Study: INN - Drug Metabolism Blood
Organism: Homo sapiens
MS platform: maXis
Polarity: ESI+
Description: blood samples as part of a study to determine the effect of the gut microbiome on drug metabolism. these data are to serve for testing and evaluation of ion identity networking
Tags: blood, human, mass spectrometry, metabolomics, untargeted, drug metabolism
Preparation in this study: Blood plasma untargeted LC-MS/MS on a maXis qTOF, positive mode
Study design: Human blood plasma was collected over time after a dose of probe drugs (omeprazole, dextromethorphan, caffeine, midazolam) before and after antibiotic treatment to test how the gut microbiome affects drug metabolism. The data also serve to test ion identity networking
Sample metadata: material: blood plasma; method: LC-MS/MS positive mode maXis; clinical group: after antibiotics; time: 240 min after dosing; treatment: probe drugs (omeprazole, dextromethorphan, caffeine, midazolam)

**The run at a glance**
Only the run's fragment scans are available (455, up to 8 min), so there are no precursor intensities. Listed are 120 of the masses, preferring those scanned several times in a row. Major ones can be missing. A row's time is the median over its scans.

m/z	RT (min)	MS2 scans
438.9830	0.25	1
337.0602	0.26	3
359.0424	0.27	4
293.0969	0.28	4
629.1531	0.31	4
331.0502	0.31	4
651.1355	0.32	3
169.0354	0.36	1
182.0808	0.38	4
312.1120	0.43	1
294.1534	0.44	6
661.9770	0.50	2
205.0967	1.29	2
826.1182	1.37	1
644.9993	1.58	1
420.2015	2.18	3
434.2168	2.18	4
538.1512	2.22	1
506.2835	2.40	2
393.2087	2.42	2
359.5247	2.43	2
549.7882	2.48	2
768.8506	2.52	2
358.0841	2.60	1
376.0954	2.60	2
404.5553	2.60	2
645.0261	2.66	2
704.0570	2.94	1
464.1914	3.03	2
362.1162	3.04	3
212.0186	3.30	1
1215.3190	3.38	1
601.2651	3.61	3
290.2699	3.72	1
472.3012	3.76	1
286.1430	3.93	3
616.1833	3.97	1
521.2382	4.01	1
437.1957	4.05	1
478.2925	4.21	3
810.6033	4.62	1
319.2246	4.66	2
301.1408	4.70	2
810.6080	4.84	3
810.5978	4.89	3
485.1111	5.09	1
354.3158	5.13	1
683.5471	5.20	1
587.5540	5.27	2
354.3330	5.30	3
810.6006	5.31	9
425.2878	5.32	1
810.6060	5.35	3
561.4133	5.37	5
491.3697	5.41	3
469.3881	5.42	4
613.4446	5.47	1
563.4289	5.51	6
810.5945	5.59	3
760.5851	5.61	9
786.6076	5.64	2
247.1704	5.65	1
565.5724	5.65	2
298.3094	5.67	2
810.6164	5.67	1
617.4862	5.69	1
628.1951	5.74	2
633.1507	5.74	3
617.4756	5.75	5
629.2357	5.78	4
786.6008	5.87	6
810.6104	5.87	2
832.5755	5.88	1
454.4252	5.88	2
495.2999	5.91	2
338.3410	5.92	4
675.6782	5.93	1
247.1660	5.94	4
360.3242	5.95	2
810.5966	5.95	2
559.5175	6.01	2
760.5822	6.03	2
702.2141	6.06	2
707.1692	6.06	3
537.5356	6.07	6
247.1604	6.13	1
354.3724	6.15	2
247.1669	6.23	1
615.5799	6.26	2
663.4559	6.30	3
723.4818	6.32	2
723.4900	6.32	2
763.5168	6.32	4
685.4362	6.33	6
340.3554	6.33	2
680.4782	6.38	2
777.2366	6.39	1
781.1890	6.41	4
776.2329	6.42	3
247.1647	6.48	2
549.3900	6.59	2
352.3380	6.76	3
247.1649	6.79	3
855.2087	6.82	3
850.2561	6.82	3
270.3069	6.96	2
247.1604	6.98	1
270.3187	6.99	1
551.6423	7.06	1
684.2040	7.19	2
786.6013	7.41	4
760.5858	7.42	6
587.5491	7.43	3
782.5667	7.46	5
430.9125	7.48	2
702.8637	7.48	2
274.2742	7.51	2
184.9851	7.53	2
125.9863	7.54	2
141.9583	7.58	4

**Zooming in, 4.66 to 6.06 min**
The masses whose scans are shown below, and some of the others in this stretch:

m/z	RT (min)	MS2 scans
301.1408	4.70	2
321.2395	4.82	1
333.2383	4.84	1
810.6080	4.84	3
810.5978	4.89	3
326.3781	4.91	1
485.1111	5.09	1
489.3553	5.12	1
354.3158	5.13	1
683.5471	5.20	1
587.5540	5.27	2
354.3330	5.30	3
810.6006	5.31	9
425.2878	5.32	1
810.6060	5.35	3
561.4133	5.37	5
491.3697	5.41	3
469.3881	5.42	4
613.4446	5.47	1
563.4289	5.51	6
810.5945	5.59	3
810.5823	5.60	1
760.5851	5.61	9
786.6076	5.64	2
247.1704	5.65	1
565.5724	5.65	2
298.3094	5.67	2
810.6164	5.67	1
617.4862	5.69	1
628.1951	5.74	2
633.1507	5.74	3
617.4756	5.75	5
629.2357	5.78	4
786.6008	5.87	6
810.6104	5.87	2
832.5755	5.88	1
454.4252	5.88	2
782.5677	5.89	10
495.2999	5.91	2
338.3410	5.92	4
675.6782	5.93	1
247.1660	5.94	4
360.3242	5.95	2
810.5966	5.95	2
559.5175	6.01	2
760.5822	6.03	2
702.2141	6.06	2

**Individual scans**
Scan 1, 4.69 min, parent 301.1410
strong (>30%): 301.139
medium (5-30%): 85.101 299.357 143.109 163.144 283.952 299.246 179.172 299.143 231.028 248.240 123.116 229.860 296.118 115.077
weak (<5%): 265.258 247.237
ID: Best ion formula, uncertain: C16H22NaO4+. This scan alone may not settle the call.

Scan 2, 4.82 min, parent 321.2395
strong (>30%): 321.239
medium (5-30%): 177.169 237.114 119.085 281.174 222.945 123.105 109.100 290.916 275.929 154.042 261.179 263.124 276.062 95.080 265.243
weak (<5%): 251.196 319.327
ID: Best ion formula, uncertain: C20H33O3+. This scan alone may not settle the call.

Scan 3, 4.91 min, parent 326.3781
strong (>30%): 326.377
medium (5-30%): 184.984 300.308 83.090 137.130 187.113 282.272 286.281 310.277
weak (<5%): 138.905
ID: Best ion formula, uncertain: C22H48N+. This scan alone may not settle the call.

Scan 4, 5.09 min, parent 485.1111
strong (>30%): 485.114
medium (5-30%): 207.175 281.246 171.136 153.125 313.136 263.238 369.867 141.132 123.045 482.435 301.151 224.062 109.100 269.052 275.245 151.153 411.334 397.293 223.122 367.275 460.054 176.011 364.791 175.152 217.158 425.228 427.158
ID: Best ion formula, uncertain: C23H21F3N2NaO3S+. This ion alone may not settle the call.

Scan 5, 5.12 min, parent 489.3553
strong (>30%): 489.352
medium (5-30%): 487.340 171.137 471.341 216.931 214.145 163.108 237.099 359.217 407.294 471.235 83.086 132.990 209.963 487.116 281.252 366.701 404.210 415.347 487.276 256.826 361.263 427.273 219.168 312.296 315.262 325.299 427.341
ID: The ion is C30H49O5+. This scan alone may not settle the call.

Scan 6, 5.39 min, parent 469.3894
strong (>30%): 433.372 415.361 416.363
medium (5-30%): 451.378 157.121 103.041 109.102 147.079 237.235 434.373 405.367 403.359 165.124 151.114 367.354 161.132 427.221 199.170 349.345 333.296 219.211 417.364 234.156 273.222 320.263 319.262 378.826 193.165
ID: Best ion formula, uncertain: C28H53O5+.
Peak assignments: 103.041 C4H7O3+; 109.102 C8H13+; 147.079 C10H11O+; 151.114 C10H15O+; 157.121 C9H17O2+; 161.132 C12H17+; 199.170 C12H23O2+; 219.211 C16H27+; 333.296 C19H41O4+; 349.345 C24H45O+; 367.354 C24H47O2+; 403.359 C27H47O2+; 415.361 C28H47O2+ (loss of 3 H2O); 433.372 C28H49O3+ (loss of 2 H2O); 451.378 C28H51O4+ (loss of H2O)

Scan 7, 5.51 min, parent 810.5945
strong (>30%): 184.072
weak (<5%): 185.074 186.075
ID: C46H85NO8P+; most likely C46H84NO8P as [M+H]+. No structure assigned.
Peak assignments: 184.072 C5H15NO4P+

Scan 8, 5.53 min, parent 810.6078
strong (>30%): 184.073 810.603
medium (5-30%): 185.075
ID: C46H85NO8P+; most likely C46H84NO8P as [M+H]+. No structure assigned. Likely class: Glycerophospholipids.
Peak assignments: 184.073 C5H15NO4P+; 810.603 precursor

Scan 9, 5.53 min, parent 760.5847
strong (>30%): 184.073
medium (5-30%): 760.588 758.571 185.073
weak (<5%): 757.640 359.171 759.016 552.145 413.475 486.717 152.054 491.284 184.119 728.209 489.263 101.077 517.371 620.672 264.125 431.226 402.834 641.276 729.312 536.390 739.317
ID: Level 3: PC 34:1 | C42H82NO8P | [M+H]+. Only the total of carbons and double bonds is known.
Peak assignments: 184.073 C5H15NO4P+; 760.588 precursor

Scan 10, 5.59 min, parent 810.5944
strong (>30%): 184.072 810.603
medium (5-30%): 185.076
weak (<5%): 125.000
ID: C46H85NO8P+; most likely C46H84NO8P as [M+H]+. No structure assigned.
Peak assignments: 184.072 C5H15NO4P+; 810.603 precursor

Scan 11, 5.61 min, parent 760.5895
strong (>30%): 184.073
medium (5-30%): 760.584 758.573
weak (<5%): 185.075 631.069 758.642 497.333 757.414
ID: phosphatidylcholine; PC 34:1; C42H82NO8P; [M+H]+.
Peak assignments: 184.073 C5H15NO4P+; 760.584 precursor

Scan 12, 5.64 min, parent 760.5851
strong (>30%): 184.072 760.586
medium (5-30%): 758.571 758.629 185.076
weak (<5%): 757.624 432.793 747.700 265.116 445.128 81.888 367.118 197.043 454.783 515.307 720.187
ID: PC 34:1, C42H82NO8P, [M+H]+; phosphatidylcholine by its class-specific fragments.
Peak assignments: 184.072 C5H15NO4P+; 760.586 precursor

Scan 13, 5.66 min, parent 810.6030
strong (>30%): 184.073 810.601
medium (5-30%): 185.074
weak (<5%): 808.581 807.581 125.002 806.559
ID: [M+H]+ of PC 38:4, C46H84NO8P (rule-based lipid annotation).
Peak assignments: 184.073 C5H15NO4P+; 810.601 precursor

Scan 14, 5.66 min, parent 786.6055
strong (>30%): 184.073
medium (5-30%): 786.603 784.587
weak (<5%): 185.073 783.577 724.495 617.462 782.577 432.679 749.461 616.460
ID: phosphatidylcholine; PC 36:2; C44H84NO8P; [M+H]+.
Peak assignments: 184.073 C5H15NO4P+; 786.603 precursor

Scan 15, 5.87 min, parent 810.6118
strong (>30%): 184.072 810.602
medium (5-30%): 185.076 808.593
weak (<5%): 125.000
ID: C46H85NO8P+; most likely C46H84NO8P as [M+H]+. No structure assigned. Likely class: Glycerophospholipids.
Peak assignments: 184.072 C5H15NO4P+; 810.602 precursor

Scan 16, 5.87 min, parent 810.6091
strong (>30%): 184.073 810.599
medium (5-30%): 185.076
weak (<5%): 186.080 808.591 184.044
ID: C46H85NO8P+; most likely C46H84NO8P as [M+H]+. No structure assigned.
Peak assignments: 184.073 C5H15NO4P+

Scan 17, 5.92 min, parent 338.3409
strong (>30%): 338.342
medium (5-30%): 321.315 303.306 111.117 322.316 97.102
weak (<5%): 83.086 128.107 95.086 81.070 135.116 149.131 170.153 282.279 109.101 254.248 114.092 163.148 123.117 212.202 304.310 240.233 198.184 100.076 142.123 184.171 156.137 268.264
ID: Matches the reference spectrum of FA 22:1 amide: C22H43NO, ion [M+H]+.
Peak assignments: 81.070 C6H9+; 83.086 C6H11+; 95.086 C7H11+; 97.102 C7H13+; 100.076 C5H10NO+; 109.101 C8H13+; 111.117 C8H15+; 114.092 C6H12NO+; 123.117 C9H15+; 128.107 C7H14NO+; 135.116 C10H15+; 142.123 C8H16NO+; 149.131 C11H17+; 156.137 C9H18NO+; 163.148 C12H19+; 170.153 C10H20NO+; 184.171 C11H22NO+; 198.184 C12H24NO+; 212.202 C13H26NO+; 240.233 C15H30NO+ (loss of C7H14); 254.248 C16H32NO+ (loss of C6H12); 268.264 C17H34NO+ (loss of C5H10); 282.279 C18H36NO+ (loss of C4H8); 303.306 C22H39+ (loss of H2O + NH3); 321.315 C22H41O+ (loss of NH3); 338.342 precursor

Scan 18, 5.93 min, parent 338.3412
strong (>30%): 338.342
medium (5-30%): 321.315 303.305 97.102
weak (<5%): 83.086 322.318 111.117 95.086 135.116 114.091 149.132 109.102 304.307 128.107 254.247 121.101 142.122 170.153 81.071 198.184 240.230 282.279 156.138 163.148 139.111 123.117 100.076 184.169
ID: [M+H]+ of FA 22:1 amide, C22H43NO; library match, given at the level the spectrum supports.
Peak assignments: 81.071 C6H9+; 83.086 C6H11+; 95.086 C7H11+; 97.102 C7H13+; 100.076 C5H10NO+; 109.102 C8H13+; 111.117 C8H15+; 114.091 C6H12NO+; 121.101 C9H13+; 123.117 C9H15+; 128.107 C7H14NO+; 135.116 C10H15+; 139.111 C9H15O+; 142.122 C8H16NO+; 149.132 C11H17+; 156.138 C9H18NO+; 163.148 C12H19+; 170.153 C10H20NO+; 184.169 C11H22NO+; 198.184 C12H24NO+; 240.230 C15H30NO+ (loss of C7H14); 254.247 C16H32NO+ (loss of C6H12); 282.279 C18H36NO+ (loss of C4H8); 303.305 C22H39+ (loss of H2O + NH3); 321.315 C22H41O+ (loss of NH3); 338.342 precursor

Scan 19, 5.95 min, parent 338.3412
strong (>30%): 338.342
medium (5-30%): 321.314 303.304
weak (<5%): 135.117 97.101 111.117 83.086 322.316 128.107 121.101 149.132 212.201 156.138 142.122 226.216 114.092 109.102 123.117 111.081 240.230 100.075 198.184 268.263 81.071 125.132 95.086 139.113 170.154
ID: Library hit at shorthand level: FA 22:1 amide | C22H43NO | [M+H]+.
Peak assignments: 81.071 C6H9+; 83.086 C6H11+; 95.086 C7H11+; 97.101 C7H13+; 100.075 C5H10NO+; 109.102 C8H13+; 111.081 C7H11O+; 111.117 C8H15+; 114.092 C6H12NO+; 121.101 C9H13+; 123.117 C9H15+; 125.132 C9H17+; 128.107 C7H14NO+; 135.117 C10H15+; 139.113 C9H15O+; 142.122 C8H16NO+; 149.132 C11H17+; 156.138 C9H18NO+; 170.154 C10H20NO+; 198.184 C12H24NO+; 212.201 C13H26NO+; 226.216 C14H28NO+; 240.230 C15H30NO+ (loss of C7H14); 268.263 C17H34NO+ (loss of C5H10); 303.304 C22H39+ (loss of H2O + NH3); 321.314 C22H41O+ (loss of NH3); 338.342 precursor

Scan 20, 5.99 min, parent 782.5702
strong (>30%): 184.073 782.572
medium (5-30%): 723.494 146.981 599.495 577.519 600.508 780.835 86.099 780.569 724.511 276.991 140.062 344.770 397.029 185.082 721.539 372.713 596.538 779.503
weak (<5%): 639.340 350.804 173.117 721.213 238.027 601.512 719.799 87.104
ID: The ion is C42H82NNaO8P+. Likely class: Glycerophospholipids. This ion alone may not settle the call.
Peak assignments: 146.981 C2H5NaO4P+; 173.117 C9H17O3+; 185.082 C9H13O4+; 723.494 C39H73NaO8P+ (loss of C3H9N); 782.572 precursor

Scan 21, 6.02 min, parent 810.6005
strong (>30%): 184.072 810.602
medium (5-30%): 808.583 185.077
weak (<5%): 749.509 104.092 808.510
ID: Fragments are those of a phosphatidylcholine. Mass fits PC 38:4, C46H84NO8P, as [M+H]+. Only the total of carbons and double bonds is known.
Peak assignments: 184.072 C5H15NO4P+; 810.602 precursor

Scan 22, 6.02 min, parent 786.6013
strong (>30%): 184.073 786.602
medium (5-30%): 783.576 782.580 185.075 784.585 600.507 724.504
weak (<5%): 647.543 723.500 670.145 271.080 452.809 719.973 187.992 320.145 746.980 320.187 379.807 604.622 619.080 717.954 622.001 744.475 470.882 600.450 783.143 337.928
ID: Fragments are those of a phosphatidylcholine. Mass fits PC 36:2, C44H84NO8P, as [M+H]+.
Peak assignments: 184.073 C5H15NO4P+; 600.507 C35H71NO4P+; 786.602 precursor

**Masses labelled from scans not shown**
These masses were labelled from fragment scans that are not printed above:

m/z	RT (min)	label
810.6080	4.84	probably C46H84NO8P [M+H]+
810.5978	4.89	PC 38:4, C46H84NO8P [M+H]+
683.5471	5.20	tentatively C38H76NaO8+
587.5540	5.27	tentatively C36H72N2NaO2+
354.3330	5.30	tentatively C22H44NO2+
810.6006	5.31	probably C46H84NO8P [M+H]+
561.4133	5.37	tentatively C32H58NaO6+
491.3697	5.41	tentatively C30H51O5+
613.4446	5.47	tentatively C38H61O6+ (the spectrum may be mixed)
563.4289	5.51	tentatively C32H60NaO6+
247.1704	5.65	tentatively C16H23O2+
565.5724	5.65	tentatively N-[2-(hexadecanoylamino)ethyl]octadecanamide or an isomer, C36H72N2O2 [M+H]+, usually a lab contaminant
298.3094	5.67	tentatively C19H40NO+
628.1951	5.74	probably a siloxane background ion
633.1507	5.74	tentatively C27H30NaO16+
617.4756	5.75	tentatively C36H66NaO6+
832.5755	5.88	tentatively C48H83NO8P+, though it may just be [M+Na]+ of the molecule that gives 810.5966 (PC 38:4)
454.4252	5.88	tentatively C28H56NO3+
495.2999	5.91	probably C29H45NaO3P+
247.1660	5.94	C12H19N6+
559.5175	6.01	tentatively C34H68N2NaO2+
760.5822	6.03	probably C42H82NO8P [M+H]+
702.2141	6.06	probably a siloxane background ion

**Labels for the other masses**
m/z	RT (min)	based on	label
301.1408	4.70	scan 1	tentatively C16H22NaO4+
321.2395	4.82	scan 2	tentatively C20H33O3+
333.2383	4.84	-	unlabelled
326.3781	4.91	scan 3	tentatively C22H48N+
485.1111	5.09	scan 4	tentatively C23H21F3N2NaO3S+
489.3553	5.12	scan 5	probably C30H49O5+
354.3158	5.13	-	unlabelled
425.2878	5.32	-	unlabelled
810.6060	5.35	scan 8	probably C46H84NO8P [M+H]+
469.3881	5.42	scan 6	tentatively C28H53O5+
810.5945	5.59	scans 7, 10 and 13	PC 38:4, C46H84NO8P [M+H]+
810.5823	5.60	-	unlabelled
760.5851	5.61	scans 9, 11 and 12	PC 34:1, C42H82NO8P [M+H]+
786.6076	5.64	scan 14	PC 36:2, C44H84NO8P [M+H]+
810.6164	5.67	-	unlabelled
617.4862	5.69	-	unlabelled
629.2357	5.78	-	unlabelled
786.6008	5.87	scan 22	PC 36:2, C44H84NO8P [M+H]+
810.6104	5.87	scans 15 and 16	probably C46H84NO8P [M+H]+
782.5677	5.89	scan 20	probably C42H82NNaO8P+
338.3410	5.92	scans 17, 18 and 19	putatively FA 22:1 amide, C22H43NO [M+H]+, usually a lab contaminant
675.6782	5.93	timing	probably [2M+H]+ of the molecule that gives 338.3410 (putatively FA 22:1 amide), usually a lab contaminant
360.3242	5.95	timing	probably [M+Na]+ of the molecule that gives 338.3410 (putatively FA 22:1 amide), usually a lab contaminant
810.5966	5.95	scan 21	PC 38:4, C46H84NO8P [M+H]+

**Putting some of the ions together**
- At 5.92 min, 3 masses probably come from one molecule, putatively FA 22:1 amide (C22H43NO), usually a lab contaminant: 338.3410 [M+H]+, 360.3242 [M+Na]+ and 675.6782 [2M+H]+.